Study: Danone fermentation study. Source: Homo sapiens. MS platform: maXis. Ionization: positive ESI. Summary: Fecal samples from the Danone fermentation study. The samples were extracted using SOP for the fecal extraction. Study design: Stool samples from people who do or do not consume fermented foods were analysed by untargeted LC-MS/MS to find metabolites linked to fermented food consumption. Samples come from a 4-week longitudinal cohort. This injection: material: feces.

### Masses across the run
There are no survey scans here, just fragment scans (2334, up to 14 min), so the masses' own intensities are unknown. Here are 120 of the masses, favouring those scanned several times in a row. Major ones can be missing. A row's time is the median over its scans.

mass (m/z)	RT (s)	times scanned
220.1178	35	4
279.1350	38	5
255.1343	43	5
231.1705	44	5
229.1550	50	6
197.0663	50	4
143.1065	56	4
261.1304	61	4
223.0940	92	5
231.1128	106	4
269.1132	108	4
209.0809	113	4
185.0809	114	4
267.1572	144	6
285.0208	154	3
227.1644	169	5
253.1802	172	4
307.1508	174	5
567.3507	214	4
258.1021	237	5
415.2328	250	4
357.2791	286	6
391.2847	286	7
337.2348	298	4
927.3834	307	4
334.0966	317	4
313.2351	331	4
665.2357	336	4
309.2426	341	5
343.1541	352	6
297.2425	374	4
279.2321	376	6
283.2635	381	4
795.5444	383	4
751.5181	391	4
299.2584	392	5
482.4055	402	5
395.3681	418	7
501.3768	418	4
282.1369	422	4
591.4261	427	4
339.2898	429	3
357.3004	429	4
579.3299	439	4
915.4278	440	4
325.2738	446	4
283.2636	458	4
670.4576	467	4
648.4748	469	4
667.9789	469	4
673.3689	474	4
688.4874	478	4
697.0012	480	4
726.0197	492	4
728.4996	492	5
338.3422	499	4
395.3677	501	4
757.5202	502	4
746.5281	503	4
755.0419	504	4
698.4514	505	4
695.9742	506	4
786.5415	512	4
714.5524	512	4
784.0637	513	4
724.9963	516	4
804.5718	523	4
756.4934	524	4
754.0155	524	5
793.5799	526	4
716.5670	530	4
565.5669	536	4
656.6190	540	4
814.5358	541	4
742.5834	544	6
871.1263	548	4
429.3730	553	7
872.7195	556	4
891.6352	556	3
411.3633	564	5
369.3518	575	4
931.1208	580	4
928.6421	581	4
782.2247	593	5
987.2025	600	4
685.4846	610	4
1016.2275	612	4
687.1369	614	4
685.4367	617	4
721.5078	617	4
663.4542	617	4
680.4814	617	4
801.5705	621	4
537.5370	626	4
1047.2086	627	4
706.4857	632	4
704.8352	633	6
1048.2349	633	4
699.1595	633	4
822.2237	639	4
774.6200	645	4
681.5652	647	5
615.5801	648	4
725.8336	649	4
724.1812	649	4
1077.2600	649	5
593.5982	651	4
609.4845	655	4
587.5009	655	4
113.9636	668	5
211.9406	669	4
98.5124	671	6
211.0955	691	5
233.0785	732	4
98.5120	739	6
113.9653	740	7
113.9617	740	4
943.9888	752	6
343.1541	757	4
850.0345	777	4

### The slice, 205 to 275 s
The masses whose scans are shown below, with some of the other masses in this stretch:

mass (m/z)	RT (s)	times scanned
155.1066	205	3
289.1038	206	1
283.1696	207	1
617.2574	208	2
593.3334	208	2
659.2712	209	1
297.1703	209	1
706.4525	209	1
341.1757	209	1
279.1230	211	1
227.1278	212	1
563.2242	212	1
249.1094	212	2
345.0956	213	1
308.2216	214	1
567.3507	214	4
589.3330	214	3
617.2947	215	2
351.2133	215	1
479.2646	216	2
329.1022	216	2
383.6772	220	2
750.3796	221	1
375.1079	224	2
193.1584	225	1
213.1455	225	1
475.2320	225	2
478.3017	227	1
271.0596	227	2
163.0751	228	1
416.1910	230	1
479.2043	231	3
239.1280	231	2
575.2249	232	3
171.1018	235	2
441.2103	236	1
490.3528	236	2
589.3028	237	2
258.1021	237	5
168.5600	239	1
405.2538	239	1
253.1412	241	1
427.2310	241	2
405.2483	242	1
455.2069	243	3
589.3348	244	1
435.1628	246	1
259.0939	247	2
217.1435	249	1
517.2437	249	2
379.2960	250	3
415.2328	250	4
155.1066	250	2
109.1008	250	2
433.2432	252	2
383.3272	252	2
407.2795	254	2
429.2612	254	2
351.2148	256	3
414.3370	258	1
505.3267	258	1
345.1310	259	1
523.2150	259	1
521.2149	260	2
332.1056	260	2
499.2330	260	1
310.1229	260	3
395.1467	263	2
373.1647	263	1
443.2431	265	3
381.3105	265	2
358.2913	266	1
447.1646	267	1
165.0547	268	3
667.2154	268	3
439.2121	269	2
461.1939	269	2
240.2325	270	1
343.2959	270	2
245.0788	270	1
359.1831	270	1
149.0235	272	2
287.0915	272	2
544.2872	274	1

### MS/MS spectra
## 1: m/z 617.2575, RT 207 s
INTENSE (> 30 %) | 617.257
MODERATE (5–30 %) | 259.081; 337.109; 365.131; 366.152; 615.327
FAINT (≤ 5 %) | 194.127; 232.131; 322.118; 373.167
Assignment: Tentative composition C30H42NaO12+. A better scan would help confirm this.

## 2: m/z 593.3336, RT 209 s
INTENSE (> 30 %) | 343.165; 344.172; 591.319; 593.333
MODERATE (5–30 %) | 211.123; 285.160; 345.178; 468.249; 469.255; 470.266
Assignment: Likely formula C33H44N4O6 ([M+H]+, ion C33H45N4O6+). Class: Tetrapyrroles and derivatives.
Possible structures for C33H44N4O6 [M+H]+ (probability): CCC1=C(C)C(=O)NC1CC1=NC(=Cc2[nH]c(CC3NC(=O)C(CC)C3C)c(C)c2CCC(=O)O)C(CCC(=O)O)=C1C (in silico) 12%; CCC=C(C)C(Cc1[nH]c(C=C2N=C(CC3NC(=O)C(C)=C3CC)C(C)=C2CCC(=O)O)c(CCC(=O)O)c1C)NC=O 4%; none of these 84%
Peak assignments: 211.123 C14H15N2+; 285.160 C17H21N2O2+; 343.165 C19H23N2O4+; 344.172 C19H24N2O4+•; 468.249 C26H34N3O5+; 470.266 C26H36N3O5+; 593.333 precursor

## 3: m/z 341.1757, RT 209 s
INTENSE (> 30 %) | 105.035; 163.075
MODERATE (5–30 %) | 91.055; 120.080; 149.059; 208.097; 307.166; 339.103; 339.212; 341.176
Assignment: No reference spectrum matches. No confident formula. Fragments with one fitting formula: 120.080 C8H10N+.

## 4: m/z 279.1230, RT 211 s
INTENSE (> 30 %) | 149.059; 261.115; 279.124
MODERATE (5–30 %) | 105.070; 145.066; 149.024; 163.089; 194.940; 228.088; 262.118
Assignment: Tentative composition C15H19O5+.

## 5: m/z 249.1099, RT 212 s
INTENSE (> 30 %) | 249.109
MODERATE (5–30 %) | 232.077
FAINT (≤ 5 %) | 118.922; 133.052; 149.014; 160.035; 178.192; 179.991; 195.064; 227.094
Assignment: Tentative composition C12H18NaO4+. A better scan would help confirm this.

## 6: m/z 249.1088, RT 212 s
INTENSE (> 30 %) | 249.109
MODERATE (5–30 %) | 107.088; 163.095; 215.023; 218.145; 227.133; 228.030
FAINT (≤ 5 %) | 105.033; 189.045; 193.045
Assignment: Tentative composition C12H18NaO4+. A better scan would help confirm this.

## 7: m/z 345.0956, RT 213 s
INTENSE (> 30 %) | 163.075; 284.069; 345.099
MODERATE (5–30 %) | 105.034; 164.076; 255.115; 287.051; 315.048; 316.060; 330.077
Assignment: Tentative composition C18H17O7+. A better scan would help confirm this.
Possible structures for C18H16O7 [M+H]+ (probability): Cirsilineol, COc1cc(-c2cc(=O)c3c(O)c(OC)c(OC)cc3o2)ccc1O 8%; 3',4'-Dimethoxywogonin, COc1ccc(-c2cc(=O)c3c(O)cc(O)c(OC)c3o2)cc1OC 5%; none of these 87%
Peak assignments: 105.034 C7H5O+; 163.075 C10H11O2+; 284.069 C16H12O5+•; 345.099 precursor

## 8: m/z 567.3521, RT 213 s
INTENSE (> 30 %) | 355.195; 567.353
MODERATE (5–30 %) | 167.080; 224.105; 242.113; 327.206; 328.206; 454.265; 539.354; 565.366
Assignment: Likely formula C27H46N6O7 ([M+H]+, ion C27H47N6O7+). A better scan would help confirm this.
Possible structures for C27H46N6O7 [M+H]+ (probability): Cyclo(glycylleucylvalylleucylprolylseryl), CC(C)CC1N=C(O)C(C(C)C)N=C(O)C(CC(C)C)N=C(O)CN=C(O)C(CO)N=C(O)C2CCCN2C1=O 8%; CCC(C)C1NC(=O)CNC(=O)C(CO)NC(=O)C2CCCN2C(=O)C(C(C)CC)NC(=O)C(C(C)C)NC1=O (in silico) 6%; none of these 86%
Peak assignments: 167.080 C6H9N5O+•; 242.113 C10H16N3O4+; 327.206 C20H27N2O2+; 355.195 C11H27N6O7+; 454.265 C21H36N5O6+; 539.354 C26H47N6O6+; 567.353 precursor

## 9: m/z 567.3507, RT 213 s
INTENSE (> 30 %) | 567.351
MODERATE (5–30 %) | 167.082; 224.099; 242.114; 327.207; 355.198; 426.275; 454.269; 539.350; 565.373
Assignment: Likely formula C27H46N6O7 ([M+H]+, ion C27H47N6O7+). Class: Carboxylic acids and derivatives.
Possible structures for C27H46N6O7 [M+H]+ (probability): Cyclo(glycylleucylvalylleucylprolylseryl), CC(C)CC1N=C(O)C(C(C)C)N=C(O)C(CC(C)C)N=C(O)CN=C(O)C(CO)N=C(O)C2CCCN2C1=O 9%; CCC(C)C1NC(=O)CNC(=O)C(CO)NC(=O)C2CCCN2C(=O)C(C(C)CC)NC(=O)C(C(C)C)NC1=O (in silico) 6%; none of these 85%
Peak assignments: 167.082 C8H11N2O2+; 224.099 C5H14N5O5+; 242.114 C10H16N3O4+; 327.207 C20H27N2O2+; 355.198 C16H27N4O5+; 426.275 C25H36N3O3+; 454.269 C26H36N3O4+; 567.351 precursor

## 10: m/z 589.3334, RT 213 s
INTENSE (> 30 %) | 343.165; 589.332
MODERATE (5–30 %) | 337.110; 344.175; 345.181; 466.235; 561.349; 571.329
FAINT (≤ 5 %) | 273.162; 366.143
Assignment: Elutes with scan 8, and together they fit one molecule, C27H46N6O7, as [M+H]+ there and [M+Na]+ here. The ion is then C27H46N6NaO7+.
Peak assignments: 343.165 C19H23N2O4+; 345.181 C19H25N2O4+; 589.332 precursor

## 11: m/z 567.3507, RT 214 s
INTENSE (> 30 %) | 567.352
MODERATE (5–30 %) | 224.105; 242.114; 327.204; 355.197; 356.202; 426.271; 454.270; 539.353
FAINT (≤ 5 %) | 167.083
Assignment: Likely formula C27H46N6O7 ([M+H]+, ion C27H47N6O7+). Class: Carboxylic acids and derivatives.
Possible structures for C27H46N6O7 [M+H]+ (probability): Cyclo(glycylleucylvalylleucylprolylseryl), CC(C)CC1N=C(O)C(C(C)C)N=C(O)C(CC(C)C)N=C(O)CN=C(O)C(CO)N=C(O)C2CCCN2C1=O 9%; CCC(C)C1NC(=O)CNC(=O)C(CO)NC(=O)C2CCCN2C(=O)C(C(C)CC)NC(=O)C(C(C)C)NC1=O (in silico) 6%; none of these 85%
Peak assignments: 242.114 C10H16N3O4+; 355.197 C16H27N4O5+; 426.271 C20H36N5O5+; 454.270 C26H36N3O4+; 539.353 C26H47N6O6+; 567.352 precursor

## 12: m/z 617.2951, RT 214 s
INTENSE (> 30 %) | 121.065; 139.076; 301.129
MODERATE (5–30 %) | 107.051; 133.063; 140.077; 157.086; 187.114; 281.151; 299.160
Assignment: Tentative composition C33H45O11+. A better scan would help confirm this.
Peak assignments: 121.065 C8H9O+; 139.076 C8H11O2+; 157.086 C8H13O3+; 301.129 C14H21O7+

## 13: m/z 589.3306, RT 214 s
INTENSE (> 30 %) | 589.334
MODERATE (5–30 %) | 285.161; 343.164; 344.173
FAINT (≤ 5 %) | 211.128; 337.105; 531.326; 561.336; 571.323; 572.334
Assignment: Elutes with scan 8, and together they fit one molecule, C27H46N6O7, as [M+H]+ there and [M+Na]+ here. That would make the ion C27H46N6NaO7+.
Peak assignments: 343.164 C19H23N2O4+; 344.173 C19H24N2O4+•; 531.326 C25H44N6NaO5+; 561.336 C26H46N6NaO6+; 571.323 C27H44N6NaO6+; 589.334 precursor

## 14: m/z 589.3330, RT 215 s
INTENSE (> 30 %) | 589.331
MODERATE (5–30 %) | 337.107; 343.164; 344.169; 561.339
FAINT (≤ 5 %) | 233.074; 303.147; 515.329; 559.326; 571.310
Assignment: Elutes with scan 8, and together they fit one molecule, C27H46N6O7, as [M+H]+ there and [M+Na]+ here. That would make the ion C27H46N6NaO7+.
Peak assignments: 233.074 C6H14N2NaO6+; 343.164 C19H23N2O4+; 561.339 C26H46N6NaO6+; 589.331 precursor

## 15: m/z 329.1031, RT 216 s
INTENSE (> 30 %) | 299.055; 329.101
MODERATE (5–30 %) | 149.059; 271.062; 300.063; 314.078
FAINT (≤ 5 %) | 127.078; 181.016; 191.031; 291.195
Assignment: Tentative composition C18H17O6+.
Peak assignments: 299.055 C16H11O6+; 300.063 C16H12O6+•; 314.078 C17H14O6+•; 329.101 precursor

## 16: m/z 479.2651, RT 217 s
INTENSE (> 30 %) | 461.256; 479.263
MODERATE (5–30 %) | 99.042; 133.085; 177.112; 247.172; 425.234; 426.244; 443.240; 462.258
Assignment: Ion formula C26H39O8+; adduct and structure open. A better scan would help confirm this.

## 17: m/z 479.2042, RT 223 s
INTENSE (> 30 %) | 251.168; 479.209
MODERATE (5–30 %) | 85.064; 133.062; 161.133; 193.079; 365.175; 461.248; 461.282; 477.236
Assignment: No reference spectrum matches. No confident formula. Fragments with one fitting formula: 161.133 C12H17+.

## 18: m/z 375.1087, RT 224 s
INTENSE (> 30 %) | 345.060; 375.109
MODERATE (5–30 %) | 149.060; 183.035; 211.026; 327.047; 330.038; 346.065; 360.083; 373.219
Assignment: Likely formula C19H18O8 ([M+H]+, ion C19H19O8+).
Peak assignments: 149.060 C9H9O2+; 345.060 C17H13O8+; 360.083 C18H16O8+•; 375.109 precursor

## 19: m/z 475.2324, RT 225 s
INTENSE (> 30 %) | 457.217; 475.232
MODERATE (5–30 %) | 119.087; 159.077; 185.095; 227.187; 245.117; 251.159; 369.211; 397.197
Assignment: Ion formula C26H35O8+; adduct and structure open. A better scan would help confirm this.

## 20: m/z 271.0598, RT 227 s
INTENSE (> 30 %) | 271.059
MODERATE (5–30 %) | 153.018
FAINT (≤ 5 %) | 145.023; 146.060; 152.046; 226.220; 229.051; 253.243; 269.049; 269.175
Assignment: Tentative composition C15H11O5+.

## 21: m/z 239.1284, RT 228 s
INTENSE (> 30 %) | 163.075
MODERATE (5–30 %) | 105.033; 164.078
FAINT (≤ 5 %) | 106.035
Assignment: Likely formula C13H18O4 ([M+H]+, ion C13H19O4+).
Peak assignments: 105.033 C7H5O+; 163.075 C10H11O2+

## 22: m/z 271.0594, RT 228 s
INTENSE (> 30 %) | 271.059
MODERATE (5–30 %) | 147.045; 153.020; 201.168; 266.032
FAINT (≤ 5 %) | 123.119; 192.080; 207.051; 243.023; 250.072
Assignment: Tentative composition C15H11O5+. A better scan would help confirm this.

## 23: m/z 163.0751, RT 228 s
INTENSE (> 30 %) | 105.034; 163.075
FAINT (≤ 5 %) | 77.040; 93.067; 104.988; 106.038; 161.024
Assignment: Ion formula C10H11O2+; adduct and structure open. A better scan would help confirm this.
Possible structures for C10H10O2 [M+H]+ (probability): Benzoylacetone, CC(=O)CC(=O)c1ccccc1 37%; Allyl benzoate, C=CCOC(=O)c1ccccc1 16%; none of these 47%
Peak assignments: 105.034 C7H5O+

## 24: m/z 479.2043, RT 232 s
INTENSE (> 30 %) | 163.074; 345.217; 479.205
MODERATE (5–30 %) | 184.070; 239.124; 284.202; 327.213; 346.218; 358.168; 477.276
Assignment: Ion formula C26H32NaO7+; adduct and structure open. Another ion of the same compound would help confirm this.

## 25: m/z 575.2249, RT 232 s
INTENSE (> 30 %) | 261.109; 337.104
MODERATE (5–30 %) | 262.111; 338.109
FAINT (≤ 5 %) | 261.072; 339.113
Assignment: Tentative composition C31H36NaO9+.
Peak assignments: 261.109 C13H18NaO4+; 337.104 C18H18NaO5+

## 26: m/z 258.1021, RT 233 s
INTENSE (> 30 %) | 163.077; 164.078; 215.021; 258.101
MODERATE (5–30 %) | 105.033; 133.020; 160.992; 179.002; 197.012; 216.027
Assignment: Reads as calcium adduct ion (CaC10H20NO4+).

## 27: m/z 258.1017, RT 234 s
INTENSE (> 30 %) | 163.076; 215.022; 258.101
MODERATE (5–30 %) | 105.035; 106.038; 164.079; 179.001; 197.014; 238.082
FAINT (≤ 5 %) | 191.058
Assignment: Reads as calcium adduct ion (CaC10H20NO4+).

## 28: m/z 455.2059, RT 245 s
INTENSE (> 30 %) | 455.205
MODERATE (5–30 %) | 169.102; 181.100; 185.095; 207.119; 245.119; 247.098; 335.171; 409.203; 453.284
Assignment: Tentative composition C26H31O7+. A better scan would help confirm this.

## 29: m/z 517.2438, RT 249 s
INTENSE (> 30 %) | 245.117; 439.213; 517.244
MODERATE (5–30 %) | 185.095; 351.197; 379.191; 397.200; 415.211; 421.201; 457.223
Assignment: Likely formula C28H36O9 ([M+H]+, ion C28H37O9+).
Peak assignments: 185.095 C13H13O+; 245.117 C15H17O3+; 351.197 C23H27O3+; 379.191 C24H27O4+; 397.200 C24H29O5+; 415.211 C24H31O6+; 421.201 C26H29O5+; 439.213 C26H31O6+; 457.223 C26H33O7+; 517.244 precursor

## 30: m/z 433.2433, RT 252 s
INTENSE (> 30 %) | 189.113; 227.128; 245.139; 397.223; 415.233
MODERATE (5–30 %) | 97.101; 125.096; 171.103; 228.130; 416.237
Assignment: Tentative composition C21H37O9+.
Peak assignments: 97.101 C7H13+; 125.096 C8H13O+; 189.113 C9H17O4+; 227.128 C12H19O4+; 245.139 C12H21O5+; 397.223 C21H33O7+; 415.233 C21H35O8+

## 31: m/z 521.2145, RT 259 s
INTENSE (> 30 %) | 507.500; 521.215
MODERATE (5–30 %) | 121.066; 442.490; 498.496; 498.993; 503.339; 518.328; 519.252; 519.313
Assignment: Ion formula C28H34NaO8+; adduct and structure open. Another ion of the same compound would help confirm this.

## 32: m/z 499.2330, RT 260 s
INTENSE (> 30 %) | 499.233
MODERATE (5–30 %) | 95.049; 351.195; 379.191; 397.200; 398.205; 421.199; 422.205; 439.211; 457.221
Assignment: Likely formula C28H34O8 ([M+H]+, ion C28H35O8+).
Possible structures for C28H34O8 [M+H]+ (probability): CC(=O)OC1CC2C(C)(C)OC3CC(=O)OCC32C2CCC3(C)C(c4ccoc4)C(=O)C4OC43C12C 9%; CC(=O)OC1CC(=O)C2(C)C(CC(=O)C3(C)C2CCC2(C)C(c4ccoc4)OC(=O)C4OC423)C1(C)C 8%; none of these 83%
Peak assignments: 95.049 C6H7O+; 351.195 C23H27O3+; 379.191 C24H27O4+; 397.200 C24H29O5+; 439.211 C26H31O6+; 457.221 C26H33O7+; 499.233 precursor

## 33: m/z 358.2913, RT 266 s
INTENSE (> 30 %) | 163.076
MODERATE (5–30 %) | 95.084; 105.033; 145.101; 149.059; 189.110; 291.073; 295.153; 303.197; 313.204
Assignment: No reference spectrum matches. No confident formula. Fragments with one fitting formula: 145.101 C11H13+.

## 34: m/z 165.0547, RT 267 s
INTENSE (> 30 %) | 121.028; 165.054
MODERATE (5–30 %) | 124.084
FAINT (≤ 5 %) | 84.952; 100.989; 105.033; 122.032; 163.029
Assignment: Ion formula C9H9O3+; adduct and structure open.
Peak assignments: 105.033 C7H5O+; 121.028 C7H5O2+; 165.054 precursor

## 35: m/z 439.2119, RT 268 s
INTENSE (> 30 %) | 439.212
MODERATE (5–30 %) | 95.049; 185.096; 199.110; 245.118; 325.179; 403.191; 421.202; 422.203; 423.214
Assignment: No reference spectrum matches. No confident formula. Neutral losses: H2O to 421.202, 2 H2O to 403.191. Fragments with one fitting formula: 95.049 C6H7O+.

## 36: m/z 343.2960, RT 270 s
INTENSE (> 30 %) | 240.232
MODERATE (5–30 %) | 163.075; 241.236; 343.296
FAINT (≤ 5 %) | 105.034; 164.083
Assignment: Ion formula C19H39N2O3+; adduct and structure open.
Peak assignments: 163.075 C10H11O2+; 240.232 C15H30NO+; 343.296 precursor

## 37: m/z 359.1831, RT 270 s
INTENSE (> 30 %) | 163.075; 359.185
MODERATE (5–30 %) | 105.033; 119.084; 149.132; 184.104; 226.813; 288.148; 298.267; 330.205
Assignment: Tentative composition C19H28NaO5+.
Peak assignments: 105.033 C7H5O+; 149.132 C11H17+; 163.075 C10H11O2+; 359.185 precursor

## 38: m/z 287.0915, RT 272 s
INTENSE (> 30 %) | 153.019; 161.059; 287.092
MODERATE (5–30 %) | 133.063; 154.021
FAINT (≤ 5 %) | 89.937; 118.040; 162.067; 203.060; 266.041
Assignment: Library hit: isosakuranetin; C16H14O5; [M+H]+; COc1ccc(C2CC(=O)c3c(O)cc(O)cc3O2)cc1. Stereochemistry is not determined.
Peak assignments: 153.019 C7H5O4+; 161.059 C10H9O2+; 287.092 precursor

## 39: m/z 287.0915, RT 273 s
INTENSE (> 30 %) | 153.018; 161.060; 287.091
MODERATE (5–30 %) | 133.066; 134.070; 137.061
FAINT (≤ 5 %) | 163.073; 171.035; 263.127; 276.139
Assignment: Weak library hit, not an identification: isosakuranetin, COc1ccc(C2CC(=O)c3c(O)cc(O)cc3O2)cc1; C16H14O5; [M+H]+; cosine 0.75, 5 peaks. Tentative formulas, best first: C16H15O5+ 0.47.

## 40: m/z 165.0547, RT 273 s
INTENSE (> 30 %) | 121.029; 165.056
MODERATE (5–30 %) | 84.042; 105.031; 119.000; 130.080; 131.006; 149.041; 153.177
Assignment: Ion formula C9H9O3+; adduct and structure open.
Peak assignments: 121.029 C7H5O2+; 165.056 precursor

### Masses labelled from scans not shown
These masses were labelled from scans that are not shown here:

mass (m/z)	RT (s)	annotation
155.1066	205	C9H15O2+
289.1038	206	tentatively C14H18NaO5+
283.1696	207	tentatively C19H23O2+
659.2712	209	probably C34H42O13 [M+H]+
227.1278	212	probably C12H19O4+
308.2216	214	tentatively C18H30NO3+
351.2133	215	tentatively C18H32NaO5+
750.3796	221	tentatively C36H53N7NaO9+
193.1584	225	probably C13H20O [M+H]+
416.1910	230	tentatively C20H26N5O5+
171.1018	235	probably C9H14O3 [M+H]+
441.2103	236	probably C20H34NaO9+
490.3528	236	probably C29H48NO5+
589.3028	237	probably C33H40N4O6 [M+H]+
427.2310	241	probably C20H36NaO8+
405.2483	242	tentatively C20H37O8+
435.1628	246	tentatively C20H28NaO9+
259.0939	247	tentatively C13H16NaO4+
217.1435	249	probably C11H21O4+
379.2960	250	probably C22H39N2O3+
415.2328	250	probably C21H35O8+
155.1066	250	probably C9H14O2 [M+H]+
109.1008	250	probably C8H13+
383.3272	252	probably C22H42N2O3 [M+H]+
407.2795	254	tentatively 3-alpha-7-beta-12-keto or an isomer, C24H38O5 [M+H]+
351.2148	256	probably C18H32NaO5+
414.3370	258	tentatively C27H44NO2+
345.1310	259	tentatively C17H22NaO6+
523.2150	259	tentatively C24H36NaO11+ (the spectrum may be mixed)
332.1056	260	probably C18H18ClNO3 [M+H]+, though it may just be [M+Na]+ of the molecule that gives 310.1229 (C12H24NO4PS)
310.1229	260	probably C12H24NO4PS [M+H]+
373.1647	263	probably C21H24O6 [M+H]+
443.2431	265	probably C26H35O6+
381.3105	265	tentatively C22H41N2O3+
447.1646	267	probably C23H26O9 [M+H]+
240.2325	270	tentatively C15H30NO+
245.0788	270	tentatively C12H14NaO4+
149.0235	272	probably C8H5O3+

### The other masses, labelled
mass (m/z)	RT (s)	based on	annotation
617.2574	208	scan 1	tentatively C30H42NaO12+
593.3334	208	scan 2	probably C33H44N4O6 [M+H]+
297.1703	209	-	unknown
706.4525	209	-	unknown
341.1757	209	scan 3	unknown
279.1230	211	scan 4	tentatively C15H19O5+
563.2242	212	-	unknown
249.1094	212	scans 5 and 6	tentatively C12H18NaO4+
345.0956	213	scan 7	tentatively C18H17O7+
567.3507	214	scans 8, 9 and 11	probably C27H46N6O7 [M+H]+
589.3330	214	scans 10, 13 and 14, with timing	probably [M+Na]+ of the molecule that gives 567.3507 (C27H46N6O7)
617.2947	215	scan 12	tentatively C33H45O11+
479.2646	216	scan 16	probably C26H39O8+
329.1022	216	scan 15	tentatively C18H17O6+
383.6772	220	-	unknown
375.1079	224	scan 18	probably C19H18O8 [M+H]+
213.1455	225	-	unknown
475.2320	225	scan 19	probably C26H35O8+
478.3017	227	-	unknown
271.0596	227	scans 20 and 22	tentatively C15H11O5+
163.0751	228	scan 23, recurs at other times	probably C10H11O2+ (perhaps background, or a peak's tail)
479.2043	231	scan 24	probably C26H32NaO7+
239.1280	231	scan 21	probably C13H18O4 [M+H]+
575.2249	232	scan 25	tentatively C31H36NaO9+
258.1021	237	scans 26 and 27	probably a calcium adduct ion
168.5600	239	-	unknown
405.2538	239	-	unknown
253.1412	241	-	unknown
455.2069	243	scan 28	tentatively C26H31O7+
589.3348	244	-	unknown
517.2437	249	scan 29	probably C28H36O9 [M+H]+
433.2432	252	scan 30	tentatively C21H37O9+
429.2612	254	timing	probably [M+Na]+ of the molecule that gives 407.2795 (tentatively 3-alpha-7-beta-12-keto or an isomer)
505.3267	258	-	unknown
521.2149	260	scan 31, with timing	probably [M+Na]+ of the molecule that gives 499.2330 (C28H34O8)
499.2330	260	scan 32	probably C28H34O8 [M+H]+
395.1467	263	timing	probably [M+Na]+ of the molecule that gives 373.1647 (C21H24O6)
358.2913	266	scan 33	unknown
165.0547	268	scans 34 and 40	C9H9O3+
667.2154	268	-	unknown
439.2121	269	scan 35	unknown
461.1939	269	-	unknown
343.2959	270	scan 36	C19H39N2O3+
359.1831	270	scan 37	tentatively C19H28NaO5+
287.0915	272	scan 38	putatively isosakuranetin, C16H14O5 [M+H]+
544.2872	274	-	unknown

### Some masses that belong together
- At 214 s, 2 masses probably come from one molecule, C27H46N6O7: 567.3507 [M+H]+ and 589.3330 [M+Na]+.
- At 254 s, 2 masses probably come from one molecule, tentatively 3-alpha-7-beta-12-keto or an isomer (C24H38O5): 407.2795 [M+H]+ and 429.2612 [M+Na]+.
- At 260 s, 2 masses probably come from one molecule, C28H34O8: 499.2330 [M+H]+ and 521.2149 [M+Na]+.
- At 263 s, 2 masses probably come from one molecule, C21H24O6: 373.1647 [M+H]+ and 395.1467 [M+Na]+.